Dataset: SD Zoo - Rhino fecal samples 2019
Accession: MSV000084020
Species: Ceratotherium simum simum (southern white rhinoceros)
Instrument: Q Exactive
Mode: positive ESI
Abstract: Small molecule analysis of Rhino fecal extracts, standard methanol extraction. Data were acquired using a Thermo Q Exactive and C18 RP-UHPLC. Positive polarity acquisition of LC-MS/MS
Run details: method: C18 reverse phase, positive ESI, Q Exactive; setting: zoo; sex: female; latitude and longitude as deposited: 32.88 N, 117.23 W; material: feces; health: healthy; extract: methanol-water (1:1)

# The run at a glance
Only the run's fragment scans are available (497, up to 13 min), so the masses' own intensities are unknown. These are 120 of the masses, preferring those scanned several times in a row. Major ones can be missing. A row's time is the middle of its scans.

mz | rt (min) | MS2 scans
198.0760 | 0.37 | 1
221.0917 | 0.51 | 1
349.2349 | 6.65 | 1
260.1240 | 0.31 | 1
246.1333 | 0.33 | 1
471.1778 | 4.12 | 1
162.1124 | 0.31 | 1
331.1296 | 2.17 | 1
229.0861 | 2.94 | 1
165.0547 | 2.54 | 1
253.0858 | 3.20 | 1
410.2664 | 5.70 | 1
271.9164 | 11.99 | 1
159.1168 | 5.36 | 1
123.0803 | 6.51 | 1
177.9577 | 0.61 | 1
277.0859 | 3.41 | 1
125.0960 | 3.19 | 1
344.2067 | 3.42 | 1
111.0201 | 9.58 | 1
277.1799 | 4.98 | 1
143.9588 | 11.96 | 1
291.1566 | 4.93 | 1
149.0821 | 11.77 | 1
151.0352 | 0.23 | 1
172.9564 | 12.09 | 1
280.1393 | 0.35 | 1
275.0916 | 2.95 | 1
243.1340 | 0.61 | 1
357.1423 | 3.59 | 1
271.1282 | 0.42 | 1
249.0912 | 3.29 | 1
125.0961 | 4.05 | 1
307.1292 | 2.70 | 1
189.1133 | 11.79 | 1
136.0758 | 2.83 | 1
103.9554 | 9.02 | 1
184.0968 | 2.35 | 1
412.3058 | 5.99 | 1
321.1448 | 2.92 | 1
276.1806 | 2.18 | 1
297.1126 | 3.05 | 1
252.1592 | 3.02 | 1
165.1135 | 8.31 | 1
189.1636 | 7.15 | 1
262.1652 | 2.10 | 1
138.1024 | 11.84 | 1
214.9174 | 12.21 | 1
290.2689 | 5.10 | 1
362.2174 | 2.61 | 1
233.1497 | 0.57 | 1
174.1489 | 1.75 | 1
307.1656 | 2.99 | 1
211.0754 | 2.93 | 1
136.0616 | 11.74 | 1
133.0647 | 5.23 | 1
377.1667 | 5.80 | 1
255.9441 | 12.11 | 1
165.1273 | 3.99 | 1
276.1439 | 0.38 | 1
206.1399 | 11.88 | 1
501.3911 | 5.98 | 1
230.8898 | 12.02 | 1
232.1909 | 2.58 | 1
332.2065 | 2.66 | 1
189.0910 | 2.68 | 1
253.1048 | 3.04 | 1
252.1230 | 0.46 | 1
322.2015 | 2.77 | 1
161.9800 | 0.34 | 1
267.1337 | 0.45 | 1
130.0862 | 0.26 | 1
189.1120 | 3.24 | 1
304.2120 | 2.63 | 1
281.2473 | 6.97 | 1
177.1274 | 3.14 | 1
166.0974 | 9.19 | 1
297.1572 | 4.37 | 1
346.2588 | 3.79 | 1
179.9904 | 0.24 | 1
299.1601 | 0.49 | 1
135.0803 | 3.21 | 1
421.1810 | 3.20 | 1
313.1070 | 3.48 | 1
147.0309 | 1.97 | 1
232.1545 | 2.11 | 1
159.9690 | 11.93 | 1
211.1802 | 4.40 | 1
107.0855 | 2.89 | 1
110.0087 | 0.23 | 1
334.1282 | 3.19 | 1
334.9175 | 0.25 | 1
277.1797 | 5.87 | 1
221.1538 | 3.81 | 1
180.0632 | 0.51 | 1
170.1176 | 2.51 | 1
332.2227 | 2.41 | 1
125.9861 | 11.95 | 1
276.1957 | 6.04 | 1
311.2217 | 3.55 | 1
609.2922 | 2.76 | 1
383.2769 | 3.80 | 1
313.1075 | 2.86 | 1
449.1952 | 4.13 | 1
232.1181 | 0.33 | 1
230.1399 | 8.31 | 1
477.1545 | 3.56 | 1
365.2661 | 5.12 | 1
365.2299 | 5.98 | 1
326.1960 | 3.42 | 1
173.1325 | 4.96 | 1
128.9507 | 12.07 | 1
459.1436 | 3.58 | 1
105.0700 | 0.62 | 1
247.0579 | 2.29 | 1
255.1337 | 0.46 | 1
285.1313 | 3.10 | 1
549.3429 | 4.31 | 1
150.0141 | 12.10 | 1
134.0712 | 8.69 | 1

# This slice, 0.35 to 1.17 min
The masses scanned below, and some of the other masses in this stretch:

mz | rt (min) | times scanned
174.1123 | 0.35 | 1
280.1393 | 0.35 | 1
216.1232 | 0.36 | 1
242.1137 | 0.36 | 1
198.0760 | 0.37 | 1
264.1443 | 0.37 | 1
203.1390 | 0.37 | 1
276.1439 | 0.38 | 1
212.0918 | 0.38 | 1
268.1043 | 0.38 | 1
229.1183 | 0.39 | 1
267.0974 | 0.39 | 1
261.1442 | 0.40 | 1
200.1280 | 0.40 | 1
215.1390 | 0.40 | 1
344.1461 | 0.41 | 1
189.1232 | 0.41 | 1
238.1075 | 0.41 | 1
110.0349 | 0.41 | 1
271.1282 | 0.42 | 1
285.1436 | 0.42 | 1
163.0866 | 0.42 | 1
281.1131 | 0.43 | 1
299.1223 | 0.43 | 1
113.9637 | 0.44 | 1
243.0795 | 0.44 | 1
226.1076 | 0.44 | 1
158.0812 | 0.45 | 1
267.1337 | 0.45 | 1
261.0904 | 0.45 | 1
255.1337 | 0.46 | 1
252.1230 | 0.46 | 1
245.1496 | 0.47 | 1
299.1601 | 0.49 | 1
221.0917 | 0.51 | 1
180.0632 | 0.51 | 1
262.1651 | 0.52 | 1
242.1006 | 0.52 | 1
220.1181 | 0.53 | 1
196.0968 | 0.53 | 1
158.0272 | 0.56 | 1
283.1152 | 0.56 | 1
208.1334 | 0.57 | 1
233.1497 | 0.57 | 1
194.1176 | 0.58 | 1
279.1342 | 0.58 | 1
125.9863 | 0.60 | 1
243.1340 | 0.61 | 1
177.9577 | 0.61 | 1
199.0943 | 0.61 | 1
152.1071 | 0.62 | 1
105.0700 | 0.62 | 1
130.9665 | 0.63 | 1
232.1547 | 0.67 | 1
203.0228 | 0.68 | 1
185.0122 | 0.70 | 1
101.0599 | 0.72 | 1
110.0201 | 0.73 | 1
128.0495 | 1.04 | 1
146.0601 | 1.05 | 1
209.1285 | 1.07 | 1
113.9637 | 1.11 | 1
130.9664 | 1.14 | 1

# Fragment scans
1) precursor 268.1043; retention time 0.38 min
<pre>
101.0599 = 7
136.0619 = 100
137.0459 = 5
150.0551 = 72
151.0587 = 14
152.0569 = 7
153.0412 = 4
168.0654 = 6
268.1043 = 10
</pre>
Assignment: Likely Adenosine, Nc1ncnc2c1ncn2C1OC(CO)C(O)C1O (C10H13N5O4, [M+H]+). Estimated probability 0.75.
Peaks:
- 101.0599 C5H9O2+
- 136.0619 C5H6N5+ protonated adenine
- 137.0459 C5H5N4O+
- 150.0551 C8H8NO2+
- 153.0412 C5H5N4O2+
- 168.0654 C8H10NO3+
- 268.1043 C10H14N5O4+ (precursor)
Structure candidates for C10H13N5O4 [M+H]+, most likely first:
- Adenosine, Nc1ncnc2c1ncn2C1OC(CO)C(O)C1O 0.75
- something else 0.25

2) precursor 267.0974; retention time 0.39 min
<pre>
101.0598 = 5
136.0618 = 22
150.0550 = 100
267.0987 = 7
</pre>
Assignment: Formula candidates: C12H15N2O5+ 0.88. If right, neutral C12H14N2O5, [M+H]+. Under C12H15N2O5+: fragment formulas: 150.0550 C8H8NO2+, 101.0598 C5H9O2+.

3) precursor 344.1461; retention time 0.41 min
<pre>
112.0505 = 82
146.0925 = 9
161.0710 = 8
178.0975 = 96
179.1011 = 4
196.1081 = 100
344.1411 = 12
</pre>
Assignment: Low-mass fragments fit 146.0925 C5H12N3O2+, 112.0505 C4H6N3O+. Formula candidates: C15H26N3O2S2+ 0.47; C14H22N3O7+ 0.09.

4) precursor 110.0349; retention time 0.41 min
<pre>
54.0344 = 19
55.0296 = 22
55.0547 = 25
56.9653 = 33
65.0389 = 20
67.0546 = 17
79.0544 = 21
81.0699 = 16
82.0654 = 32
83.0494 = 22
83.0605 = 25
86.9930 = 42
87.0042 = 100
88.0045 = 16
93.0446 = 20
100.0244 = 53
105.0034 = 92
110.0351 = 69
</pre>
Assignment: The ion is C4H4N3O+. Possibly formed in the source. Some main peaks are unassigned, so the spectrum may be mixed.

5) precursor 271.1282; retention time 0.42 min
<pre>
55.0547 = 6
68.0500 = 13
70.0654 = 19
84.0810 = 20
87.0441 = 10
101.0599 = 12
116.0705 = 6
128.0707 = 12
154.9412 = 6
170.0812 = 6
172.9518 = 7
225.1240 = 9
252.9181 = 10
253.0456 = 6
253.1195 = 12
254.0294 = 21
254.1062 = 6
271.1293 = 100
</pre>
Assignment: C12H19N2O5+; most likely C12H18N2O5 as [M+H]+. No structure assigned. A better scan would help confirm this. Estimated probability 0.74.
Peaks:
- 55.0547 C4H7+
- 68.0500 C4H6N+
- 70.0654 C4H8N+
- 84.0810 C5H10N+
- 87.0441 C4H7O2+
- 101.0599 C5H9O2+
- 116.0705 C5H10NO2+
- 128.0707 C6H10NO2+
- 170.0812 C8H12NO3+
- 225.1240 C11H17N2O3+ (CH2O2 lost)
- 271.1293 C12H19N2O5+ (precursor)

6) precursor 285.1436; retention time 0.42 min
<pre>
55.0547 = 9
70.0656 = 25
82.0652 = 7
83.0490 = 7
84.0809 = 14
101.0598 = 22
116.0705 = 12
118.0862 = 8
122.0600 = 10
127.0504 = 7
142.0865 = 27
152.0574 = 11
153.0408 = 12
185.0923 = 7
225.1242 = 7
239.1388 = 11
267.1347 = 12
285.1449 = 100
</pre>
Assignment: Best ion formula, uncertain: C13H21N2O5+. A better scan would help confirm this. Estimated probability 0.74.
Peaks:
- 55.0547 C4H7+
- 70.0656 C4H8N+
- 82.0652 C5H8N+
- 83.0490 C5H7O+
- 84.0809 C5H10N+
- 101.0598 C5H9O2+
- 116.0705 C5H10NO2+
- 118.0862 C5H12NO2+
- 122.0600 C7H8NO+
- 127.0504 C5H7N2O2+
- 142.0865 C7H12NO2+
- 152.0574 C7H8N2O2+•
- 185.0923 C8H13N2O3+
- 225.1242 C11H17N2O3+ (C2H4O2 lost)
- 239.1388 C12H19N2O3+ (CH2O2 lost)
- 267.1347 C13H19N2O4+ (H2O lost)
- 285.1449 C13H21N2O5+ (precursor)

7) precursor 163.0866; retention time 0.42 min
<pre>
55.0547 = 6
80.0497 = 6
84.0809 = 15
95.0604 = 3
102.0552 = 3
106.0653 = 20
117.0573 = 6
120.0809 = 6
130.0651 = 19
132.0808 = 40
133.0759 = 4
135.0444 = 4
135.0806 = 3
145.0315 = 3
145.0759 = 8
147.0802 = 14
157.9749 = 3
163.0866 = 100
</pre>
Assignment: The ion is C9H11N2O+.

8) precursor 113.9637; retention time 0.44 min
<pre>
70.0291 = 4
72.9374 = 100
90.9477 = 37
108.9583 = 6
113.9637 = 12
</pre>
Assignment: Likely iron adduct ion: FeC2H4NO+. Estimated probability 0.97.

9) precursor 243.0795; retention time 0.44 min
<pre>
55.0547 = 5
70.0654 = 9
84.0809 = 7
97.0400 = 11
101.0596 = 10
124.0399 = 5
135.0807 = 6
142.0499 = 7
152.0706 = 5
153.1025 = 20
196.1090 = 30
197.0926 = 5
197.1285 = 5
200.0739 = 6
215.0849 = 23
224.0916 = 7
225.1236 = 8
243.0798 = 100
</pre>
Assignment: C10H15N2O3S+; most likely C10H14N2O3S as [M+H]+. No structure assigned. A better scan would help confirm this. Estimated probability 0.77.
Peaks:
- 55.0547 C4H7+
- 70.0654 C4H8N+
- 84.0809 C5H10N+
- 97.0400 C4H5N2O+
- 101.0596 C5H9O2+
- 124.0399 C6H6NO2+
- 135.0807 C9H11O+
- 142.0499 C6H8NO3+
- 152.0706 C8H10NO2+ (C2H5NOS lost)
- 153.1025 C8H13N2O+ (C2H2O2S lost)
- 197.0926 C9H13N2O3+ (CH2S lost)
- 200.0739 C9H14NO2S+ (HNCO lost)
- 215.0849 C9H15N2O2S+ (CO lost)
- 243.0798 C10H15N2O3S+ (precursor)
Structure candidates for C10H14N2O3S [M+H]+, most likely first:
- alpha-Dehydrobiotin, O=C(O)C=CCCC1SCC2NC(=O)NC21 0.18
- something else 0.82

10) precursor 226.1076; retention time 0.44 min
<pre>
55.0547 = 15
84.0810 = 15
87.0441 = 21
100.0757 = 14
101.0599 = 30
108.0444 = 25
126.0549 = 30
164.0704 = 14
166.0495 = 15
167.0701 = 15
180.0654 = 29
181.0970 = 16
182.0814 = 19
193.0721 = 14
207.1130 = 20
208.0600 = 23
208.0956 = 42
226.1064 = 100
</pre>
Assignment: Best ion formula, uncertain: C11H16NO4+. Estimated probability 0.89.
Peaks:
- 55.0547 C4H7+
- 84.0810 C5H10N+
- 87.0441 C4H7O2+
- 100.0757 C5H10NO+
- 101.0599 C5H9O2+
- 108.0444 C6H6NO+
- 126.0549 C6H8NO2+
- 164.0704 C9H10NO2+ (C2H6O2 lost)
- 166.0495 C8H8NO3+ (C3H8O lost)
- 167.0701 C9H11O3+ (C2H5NO lost)
- 180.0654 C9H10NO3+ (C2H6O lost)
- 182.0814 C9H12NO3+ (C2H4O lost)
- 226.1064 C11H16NO4+ (precursor)
Structure candidates for C11H15NO4 [M+H]+, most likely first:
- 2-amino-4,5-diethoxybenzoic acid, CCOc1cc(N)c(C(=O)O)cc1OCC 0.10
- something else 0.90

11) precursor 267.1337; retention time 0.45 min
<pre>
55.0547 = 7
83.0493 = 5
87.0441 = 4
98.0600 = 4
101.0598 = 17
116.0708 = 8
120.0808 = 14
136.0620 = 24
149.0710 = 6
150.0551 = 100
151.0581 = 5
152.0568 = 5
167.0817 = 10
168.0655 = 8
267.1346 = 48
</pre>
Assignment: Best ion formula, uncertain: C13H19N2O4+. This ion alone may not settle the call. Estimated probability 0.84.
Peaks:
- 55.0547 C4H7+
- 83.0493 C5H7O+
- 87.0441 C4H7O2+
- 98.0600 C5H8NO+
- 101.0598 C5H9O2+
- 116.0708 C5H10NO2+
- 120.0808 C8H10N+
- 149.0710 C8H9N2O+
- 150.0551 C8H8NO2+
- 167.0817 C8H11N2O2+
- 168.0655 C8H10NO3+ (C5H9NO lost)
- 267.1346 C13H19N2O4+ (precursor)

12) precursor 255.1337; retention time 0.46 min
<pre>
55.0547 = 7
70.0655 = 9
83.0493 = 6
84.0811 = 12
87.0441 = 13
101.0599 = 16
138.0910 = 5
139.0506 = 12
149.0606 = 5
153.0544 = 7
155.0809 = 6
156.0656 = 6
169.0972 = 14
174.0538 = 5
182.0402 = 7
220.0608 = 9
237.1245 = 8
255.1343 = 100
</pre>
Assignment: Best ion formula, uncertain: C12H19N2O4+. Estimated probability 0.57.
Peaks:
- 55.0547 C4H7+
- 70.0655 C4H8N+
- 83.0493 C5H7O+
- 84.0811 C5H10N+
- 87.0441 C4H7O2+
- 101.0599 C5H9O2+
- 138.0910 C8H12NO+
- 139.0506 C6H7N2O2+
- 149.0606 C9H9O2+
- 153.0544 C8H9O3+
- 155.0809 C7H11N2O2+
- 156.0656 C7H10NO3+ (C5H9NO lost)
- 169.0972 C8H13N2O2+ (C4H6O2 lost)
- 255.1343 C12H19N2O4+ (precursor)

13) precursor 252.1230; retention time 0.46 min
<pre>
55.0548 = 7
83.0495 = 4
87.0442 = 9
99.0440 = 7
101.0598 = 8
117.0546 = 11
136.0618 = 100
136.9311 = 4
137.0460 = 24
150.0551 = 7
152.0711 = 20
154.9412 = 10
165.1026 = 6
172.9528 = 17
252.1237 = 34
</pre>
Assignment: Best ion formula, uncertain: C13H18NO4+. A better scan would help confirm this.

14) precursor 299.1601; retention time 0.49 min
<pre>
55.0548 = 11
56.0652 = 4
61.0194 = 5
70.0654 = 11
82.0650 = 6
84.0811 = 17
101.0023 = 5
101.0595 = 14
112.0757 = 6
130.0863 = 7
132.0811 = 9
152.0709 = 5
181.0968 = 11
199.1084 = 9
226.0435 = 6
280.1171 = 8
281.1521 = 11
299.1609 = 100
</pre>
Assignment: Best ion formula, uncertain: C14H23N2O5+. Estimated probability 0.61.
Peaks:
- 55.0548 C4H7+
- 70.0654 C4H8N+
- 82.0650 C5H8N+
- 84.0811 C5H10N+
- 101.0595 C5H9O2+
- 112.0757 C6H10NO+
- 130.0863 C6H12NO2+
- 132.0811 C9H10N+
- 152.0709 C8H10NO2+
- 181.0968 C9H13N2O2+
- 199.1084 C9H15N2O3+
- 299.1609 C14H23N2O5+ (precursor)

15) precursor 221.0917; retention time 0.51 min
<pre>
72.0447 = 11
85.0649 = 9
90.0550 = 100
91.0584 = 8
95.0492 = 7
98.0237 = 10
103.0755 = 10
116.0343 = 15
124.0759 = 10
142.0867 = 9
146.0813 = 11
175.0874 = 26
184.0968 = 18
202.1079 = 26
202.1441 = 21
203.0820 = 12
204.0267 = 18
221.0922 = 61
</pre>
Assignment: Best ion formula, uncertain: C11H13N2O3+. A better scan would help confirm this. Estimated probability 0.85.
Peaks:
- 72.0447 C3H6NO+
- 85.0649 C5H9O+
- 90.0550 C3H8NO2+
- 95.0492 C6H7O+
- 98.0237 C4H4NO2+
- 116.0343 C4H6NO3+
- 124.0759 C7H10NO+ (C4H3NO2 lost)
- 175.0874 C10H11N2O+ (CH2O2 lost)
- 203.0820 C11H11N2O2+ (H2O lost)
- 221.0922 C11H13N2O3+ (precursor)
Structure candidates for C11H12N2O3 [M+H]+, most likely first:
- 5-hydroxy-l-tryptophan, NC(Cc1c[nH]c2ccc(O)cc12)C(=O)O 0.12
- something else 0.88

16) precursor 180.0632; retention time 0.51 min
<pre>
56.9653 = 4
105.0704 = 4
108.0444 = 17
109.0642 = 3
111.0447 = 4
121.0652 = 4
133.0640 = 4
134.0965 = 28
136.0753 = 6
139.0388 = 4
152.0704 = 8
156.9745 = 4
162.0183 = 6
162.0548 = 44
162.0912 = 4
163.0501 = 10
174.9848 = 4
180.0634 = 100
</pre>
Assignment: The ion is C7H11NNaO3+. This ion alone may not settle the call.

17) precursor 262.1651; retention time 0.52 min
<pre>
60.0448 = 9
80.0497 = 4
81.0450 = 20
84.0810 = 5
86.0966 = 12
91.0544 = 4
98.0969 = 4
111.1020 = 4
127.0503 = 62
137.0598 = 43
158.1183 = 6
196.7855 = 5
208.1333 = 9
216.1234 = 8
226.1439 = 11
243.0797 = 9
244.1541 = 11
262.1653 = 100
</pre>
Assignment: Best ion formula, uncertain: C12H24NO5+. A better scan would help confirm this. Estimated probability 0.79.
Peaks:
- 60.0448 C2H6NO+
- 80.0497 C5H6N+
- 84.0810 C5H10N+
- 86.0966 C5H12N+
- 91.0544 C7H7+
- 98.0969 C6H12N+
- 137.0598 C8H9O2+
- 158.1183 C8H16NO2+
- 208.1333 C12H18NO2+ (3 H2O lost)
- 216.1234 C10H18NO4+ (C2H6O lost)
- 226.1439 C12H20NO3+ (2 H2O lost)
- 244.1541 C12H22NO4+ (H2O lost)
- 262.1653 C12H24NO5+ (precursor)
Structure candidates for C12H23NO5 [M+H]+, most likely first:
- CC(O)CC(O)C1CCC2C(O)C(O)C(CO)N12 0.12
- CC(O)CCC1CC(O)C2C(O)C(O)C(CO)N12 0.09
- something else 0.79

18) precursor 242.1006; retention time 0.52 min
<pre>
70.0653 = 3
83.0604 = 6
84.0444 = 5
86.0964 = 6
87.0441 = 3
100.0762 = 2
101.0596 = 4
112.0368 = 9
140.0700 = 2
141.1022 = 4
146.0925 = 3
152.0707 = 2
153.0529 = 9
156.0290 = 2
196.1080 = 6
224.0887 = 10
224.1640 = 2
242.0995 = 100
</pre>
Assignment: Tentatively pantothenic acid, CC(C)(CO)C(O)C(=O)NCCC(=O)O (C9H17NO5, [M+Na]+). Estimated probability 0.58.
Peaks:
- 70.0653 C4H8N+
- 84.0444 C4H6NO+
- 86.0964 C5H12N+
- 87.0441 C4H7O2+
- 100.0762 C5H10NO+
- 101.0596 C5H9O2+
- 112.0368 C3H7NNaO2+
- 140.0700 C7H10NO2+
- 152.0707 C8H10NO2+
- 153.0529 C6H10NaO3+ (C3H7NO2 lost)
- 224.0887 C9H15NNaO4+ (H2O lost)
- 242.0995 C9H17NNaO5+ (precursor)
Structure candidates for C9H17NO5 [M+Na]+, most likely first:
- pantothenic acid, CC(C)(CO)C(O)C(=O)NCCC(=O)O 0.58
- something else 0.42

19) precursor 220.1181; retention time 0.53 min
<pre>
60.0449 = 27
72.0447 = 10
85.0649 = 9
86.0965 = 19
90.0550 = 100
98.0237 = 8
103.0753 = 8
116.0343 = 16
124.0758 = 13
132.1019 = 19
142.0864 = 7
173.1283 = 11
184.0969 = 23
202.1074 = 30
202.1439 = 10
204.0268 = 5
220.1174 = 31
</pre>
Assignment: Comes out with scan 18, and the two masses fit one molecule, C9H17NO5, as [M+Na]+ there and [M+H]+ here. Tentative: pantothenic acid (C9H17NO5, [M+H]+), CC(C)(CO)C(O)C(=O)NCCC(=O)O, or a close isomer.
Peaks:
- 72.0447 C3H6NO+
- 85.0649 C5H9O+
- 86.0965 C5H12N+
- 90.0550 C3H8NO2+
- 98.0237 C4H4NO2+
- 103.0753 C5H11O2+
- 116.0343 C4H6NO3+
- 124.0758 C7H10NO+
- 142.0864 C7H12NO2+ (C2H6O3 lost)
- 184.0969 C9H14NO3+ (2 H2O lost)
- 202.1074 C9H16NO4+ (H2O lost)
- 220.1174 C9H18NO5+ (precursor)

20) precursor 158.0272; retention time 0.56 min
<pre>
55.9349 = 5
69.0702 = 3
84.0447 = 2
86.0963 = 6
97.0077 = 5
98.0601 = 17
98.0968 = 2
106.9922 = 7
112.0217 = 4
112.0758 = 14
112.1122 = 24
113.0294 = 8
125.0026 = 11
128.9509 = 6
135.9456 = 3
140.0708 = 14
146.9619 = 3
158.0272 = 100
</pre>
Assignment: Best ion formula, uncertain: C6H8NO2S+. This spectrum alone may not be enough to confirm it.

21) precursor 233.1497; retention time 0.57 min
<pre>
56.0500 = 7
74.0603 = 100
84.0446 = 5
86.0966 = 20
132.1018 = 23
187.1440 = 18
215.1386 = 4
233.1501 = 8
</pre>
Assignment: C10H21N2O4+; most likely C10H20N2O4 as [M+H]+. No structure assigned. Estimated probability 0.99.
Peaks:
- 56.0500 C3H6N+
- 74.0603 C3H8NO+
- 84.0446 C4H6NO+
- 86.0966 C5H12N+
- 132.1018 C6H14NO2+
- 187.1440 C9H19N2O2+ (CH2O2 lost)
- 215.1386 C10H19N2O3+ (H2O lost)
- 233.1501 C10H21N2O4+ (precursor)

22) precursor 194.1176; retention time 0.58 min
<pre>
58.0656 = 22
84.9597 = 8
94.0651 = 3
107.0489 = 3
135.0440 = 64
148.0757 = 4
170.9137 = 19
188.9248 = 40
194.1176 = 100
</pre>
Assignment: Tentatively (4-carboxyphenyl)methyl-trimethylazanium, C[N+](C)(C)Cc1ccc(C(=O)O)cc1 (C11H16NO2, [M]+). Estimated probability 0.67. Likely class: Benzene and substituted derivatives.
Peaks:
- 58.0656 C3H8N+
- 94.0651 C6H8N+
- 107.0489 C7H7O+ (C4H9NO lost)
- 135.0440 C8H7O2+ (C3H9N lost)
- 148.0757 C9H10NO+ (C2H6O lost)
- 194.1176 C11H16NO2+ (precursor)
Structure candidates for C11H16NO2 [M]+, most likely first:
- (4-carboxyphenyl)methyl-trimethylazanium, C[N+](C)(C)Cc1ccc(C(=O)O)cc1 0.67
- (3-carboxyphenyl)methyl-trimethylazanium, C[N+](C)(C)Cc1cccc(C(=O)O)c1 0.03
- something else 0.30

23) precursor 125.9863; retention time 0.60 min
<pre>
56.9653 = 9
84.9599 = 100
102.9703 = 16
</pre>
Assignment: Likely calcium adduct ion: CaC3H4NO2+. Estimated probability 0.65.

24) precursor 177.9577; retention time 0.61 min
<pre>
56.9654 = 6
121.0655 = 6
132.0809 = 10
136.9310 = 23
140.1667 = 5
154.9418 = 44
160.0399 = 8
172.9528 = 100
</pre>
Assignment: Likely inorganic or metal-containing ion. Estimated probability 0.80.

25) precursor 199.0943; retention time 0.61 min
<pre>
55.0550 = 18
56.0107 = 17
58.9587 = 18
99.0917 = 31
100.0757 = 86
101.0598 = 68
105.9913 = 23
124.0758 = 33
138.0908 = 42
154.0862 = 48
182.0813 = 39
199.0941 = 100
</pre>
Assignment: Best ion formula, uncertain: C8H16NaO4+. This ion alone may not settle the call.

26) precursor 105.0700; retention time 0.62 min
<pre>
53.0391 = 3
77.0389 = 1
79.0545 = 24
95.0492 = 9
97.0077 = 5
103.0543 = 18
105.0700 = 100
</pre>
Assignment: The ion is C8H9+.

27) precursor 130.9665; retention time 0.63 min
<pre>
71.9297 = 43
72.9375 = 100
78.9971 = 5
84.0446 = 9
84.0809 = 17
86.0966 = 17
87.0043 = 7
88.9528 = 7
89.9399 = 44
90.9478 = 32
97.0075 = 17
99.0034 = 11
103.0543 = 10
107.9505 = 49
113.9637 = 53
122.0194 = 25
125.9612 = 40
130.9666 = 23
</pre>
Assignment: Likely iron adduct ion: FeC2H5NO2+. Estimated probability 0.97.

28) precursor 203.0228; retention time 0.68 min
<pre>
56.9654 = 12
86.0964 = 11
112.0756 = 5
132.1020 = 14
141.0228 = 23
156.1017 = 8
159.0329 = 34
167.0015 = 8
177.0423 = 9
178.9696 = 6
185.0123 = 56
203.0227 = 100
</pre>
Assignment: Likely calcium adduct ion: CaC6H11O5+. Estimated probability 0.80.

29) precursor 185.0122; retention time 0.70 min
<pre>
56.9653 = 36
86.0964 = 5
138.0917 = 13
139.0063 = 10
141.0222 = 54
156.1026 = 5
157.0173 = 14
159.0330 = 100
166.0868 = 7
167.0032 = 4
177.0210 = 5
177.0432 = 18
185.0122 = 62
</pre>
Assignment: Likely calcium adduct ion: CaC6H9O4+. Estimated probability 0.71.

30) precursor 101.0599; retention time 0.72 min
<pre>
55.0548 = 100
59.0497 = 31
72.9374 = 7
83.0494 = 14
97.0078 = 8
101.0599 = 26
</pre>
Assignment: Tentatively 5-valerolactone, O=C1CCCCO1 (C5H8O2, [M+H]+). Estimated probability 0.64. Likely class: Lactones.
Peaks:
- 55.0548 C4H7+ (CH2O2 lost)
- 59.0497 C3H7O+ (C2H2O lost)
- 83.0494 C5H7O+ (H2O lost)
- 101.0599 C5H9O2+ (precursor)
Structure candidates for C5H8O2 [M+H]+, most likely first:
- 5-valerolactone, O=C1CCCCO1 0.64
- Gamma-Valerolactone, CC1CCC(=O)O1 0.05
- something else 0.31

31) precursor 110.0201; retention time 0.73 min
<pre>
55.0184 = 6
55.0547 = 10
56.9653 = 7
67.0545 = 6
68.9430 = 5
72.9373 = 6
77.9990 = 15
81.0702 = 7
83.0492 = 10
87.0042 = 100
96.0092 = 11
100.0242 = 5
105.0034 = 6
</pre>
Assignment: Likely inorganic or metal-containing ion. A better scan would help confirm this. Estimated probability 0.89.

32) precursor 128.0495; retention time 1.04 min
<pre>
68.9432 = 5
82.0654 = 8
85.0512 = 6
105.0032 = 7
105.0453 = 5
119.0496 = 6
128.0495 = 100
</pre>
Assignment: Best ion formula, uncertain: C9H6N+. This ion alone may not settle the call.

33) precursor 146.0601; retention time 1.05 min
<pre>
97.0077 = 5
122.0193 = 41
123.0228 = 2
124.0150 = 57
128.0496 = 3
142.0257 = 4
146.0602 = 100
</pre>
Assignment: The ion is C9H8NO+.

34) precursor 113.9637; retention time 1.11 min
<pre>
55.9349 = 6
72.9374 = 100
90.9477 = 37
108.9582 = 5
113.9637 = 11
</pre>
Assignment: Likely inorganic or metal-containing ion. Estimated probability 0.80.

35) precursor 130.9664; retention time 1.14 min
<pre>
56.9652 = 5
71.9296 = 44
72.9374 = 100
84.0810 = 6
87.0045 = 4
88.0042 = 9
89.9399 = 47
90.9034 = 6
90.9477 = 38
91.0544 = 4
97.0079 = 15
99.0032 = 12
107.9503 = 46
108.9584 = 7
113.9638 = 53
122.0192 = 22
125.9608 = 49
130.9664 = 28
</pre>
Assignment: Likely inorganic or metal-containing ion. Estimated probability 0.80.

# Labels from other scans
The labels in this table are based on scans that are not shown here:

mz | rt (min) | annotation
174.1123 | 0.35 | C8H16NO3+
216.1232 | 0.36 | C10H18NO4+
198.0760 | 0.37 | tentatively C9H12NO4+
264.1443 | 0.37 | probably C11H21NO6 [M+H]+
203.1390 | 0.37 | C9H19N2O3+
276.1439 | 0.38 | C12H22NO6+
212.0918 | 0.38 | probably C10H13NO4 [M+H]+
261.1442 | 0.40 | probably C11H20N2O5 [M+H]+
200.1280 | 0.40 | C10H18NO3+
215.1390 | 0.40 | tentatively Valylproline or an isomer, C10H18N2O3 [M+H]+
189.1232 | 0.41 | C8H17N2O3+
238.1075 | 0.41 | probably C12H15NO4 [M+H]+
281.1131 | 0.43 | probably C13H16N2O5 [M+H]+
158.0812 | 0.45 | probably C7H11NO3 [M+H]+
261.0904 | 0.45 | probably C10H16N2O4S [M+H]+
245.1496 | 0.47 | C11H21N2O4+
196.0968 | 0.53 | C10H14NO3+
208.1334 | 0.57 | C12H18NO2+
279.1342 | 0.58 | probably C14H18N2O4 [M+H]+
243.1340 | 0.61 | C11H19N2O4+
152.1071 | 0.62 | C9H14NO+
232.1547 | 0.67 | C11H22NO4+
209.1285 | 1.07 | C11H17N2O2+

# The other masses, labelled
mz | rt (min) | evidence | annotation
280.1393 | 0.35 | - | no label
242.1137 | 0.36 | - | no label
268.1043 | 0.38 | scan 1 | likely Adenosine, C10H13N5O4 [M+H]+
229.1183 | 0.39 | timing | probably [M+NH4]+ of the molecule that gives 212.0918 (C10H13NO4)
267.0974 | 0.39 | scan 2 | no label
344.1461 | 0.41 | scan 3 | no label
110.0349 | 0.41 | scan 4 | probably C4H4N3O+ (the spectrum may be mixed)
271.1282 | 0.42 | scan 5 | probably C12H18N2O5 [M+H]+
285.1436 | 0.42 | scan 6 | tentatively C13H21N2O5+
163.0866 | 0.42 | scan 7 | probably C9H11N2O+
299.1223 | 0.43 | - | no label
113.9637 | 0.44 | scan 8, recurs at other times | probably an iron adduct ion (perhaps background, or a peak's tail)
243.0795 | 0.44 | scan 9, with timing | probably [M+H-H2O]+ of the molecule that gives 261.0904 (C10H16N2O4S)
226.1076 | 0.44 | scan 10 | tentatively C11H16NO4+
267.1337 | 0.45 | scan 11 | tentatively C13H19N2O4+
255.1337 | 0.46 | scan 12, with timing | probably [M+NH4]+ of the molecule that gives 238.1075 (C12H15NO4)
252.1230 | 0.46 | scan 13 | tentatively C13H18NO4+
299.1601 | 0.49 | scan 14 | tentatively C14H23N2O5+
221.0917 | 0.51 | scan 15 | tentatively C11H13N2O3+
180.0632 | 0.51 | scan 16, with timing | probably [M+Na]+ of the molecule that gives 158.0812 (C7H11NO3)
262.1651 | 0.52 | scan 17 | tentatively C12H24NO5+
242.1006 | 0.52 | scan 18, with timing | probably [M+Na]+ of the molecule that gives 220.1181 (tentatively pantothenic acid or an isomer)
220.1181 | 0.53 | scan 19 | tentatively pantothenic acid or an isomer, C9H17NO5 [M+H]+
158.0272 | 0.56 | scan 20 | tentatively C6H8NO2S+
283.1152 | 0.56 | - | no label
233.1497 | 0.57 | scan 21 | probably C10H20N2O4 [M+H]+
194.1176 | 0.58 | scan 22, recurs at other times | tentatively (4-carboxyphenyl)methyl-trimethylazanium, C11H16NO2 [M]+, usually a lab contaminant (perhaps background, or a peak's tail)
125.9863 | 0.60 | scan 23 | probably a calcium adduct ion
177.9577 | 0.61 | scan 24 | probably an inorganic or metal-containing ion
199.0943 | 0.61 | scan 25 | tentatively C8H16NaO4+
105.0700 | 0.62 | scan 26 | probably C8H9+
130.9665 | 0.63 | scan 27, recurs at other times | probably an iron adduct ion (perhaps background, or a peak's tail)
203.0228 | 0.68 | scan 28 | probably a calcium adduct ion
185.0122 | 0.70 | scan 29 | probably a calcium adduct ion
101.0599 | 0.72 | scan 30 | tentatively 5-valerolactone, C5H8O2 [M+H]+
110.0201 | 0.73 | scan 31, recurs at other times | probably an inorganic or metal-containing ion (perhaps background, or a peak's tail)
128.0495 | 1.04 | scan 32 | tentatively C9H6N+
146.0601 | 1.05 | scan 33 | probably C9H8NO+
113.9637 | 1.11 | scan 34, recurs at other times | probably an inorganic or metal-containing ion (perhaps background, or a peak's tail)
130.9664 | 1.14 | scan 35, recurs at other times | probably an inorganic or metal-containing ion (perhaps background, or a peak's tail)

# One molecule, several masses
- At 0.38 min, 2 masses probably come from one molecule, C10H13NO4: 212.0918 [M+H]+ and 229.1183 [M+NH4]+.
- At 0.41 min, 2 masses probably come from one molecule, C12H15NO4: 238.1075 [M+H]+ and 255.1337 [M+NH4]+.
- At 0.45 min, 2 masses probably come from one molecule, C7H11NO3: 158.0812 [M+H]+ and 180.0632 [M+Na]+.
- At 0.45 min, 2 masses probably come from one molecule, C10H16N2O4S: 261.0904 [M+H]+ and 243.0795 [M+H-H2O]+.
- At 0.53 min, 2 masses probably come from one molecule, tentatively pantothenic acid or an isomer (C9H17NO5): 220.1181 [M+H]+ and 242.1006 [M+Na]+.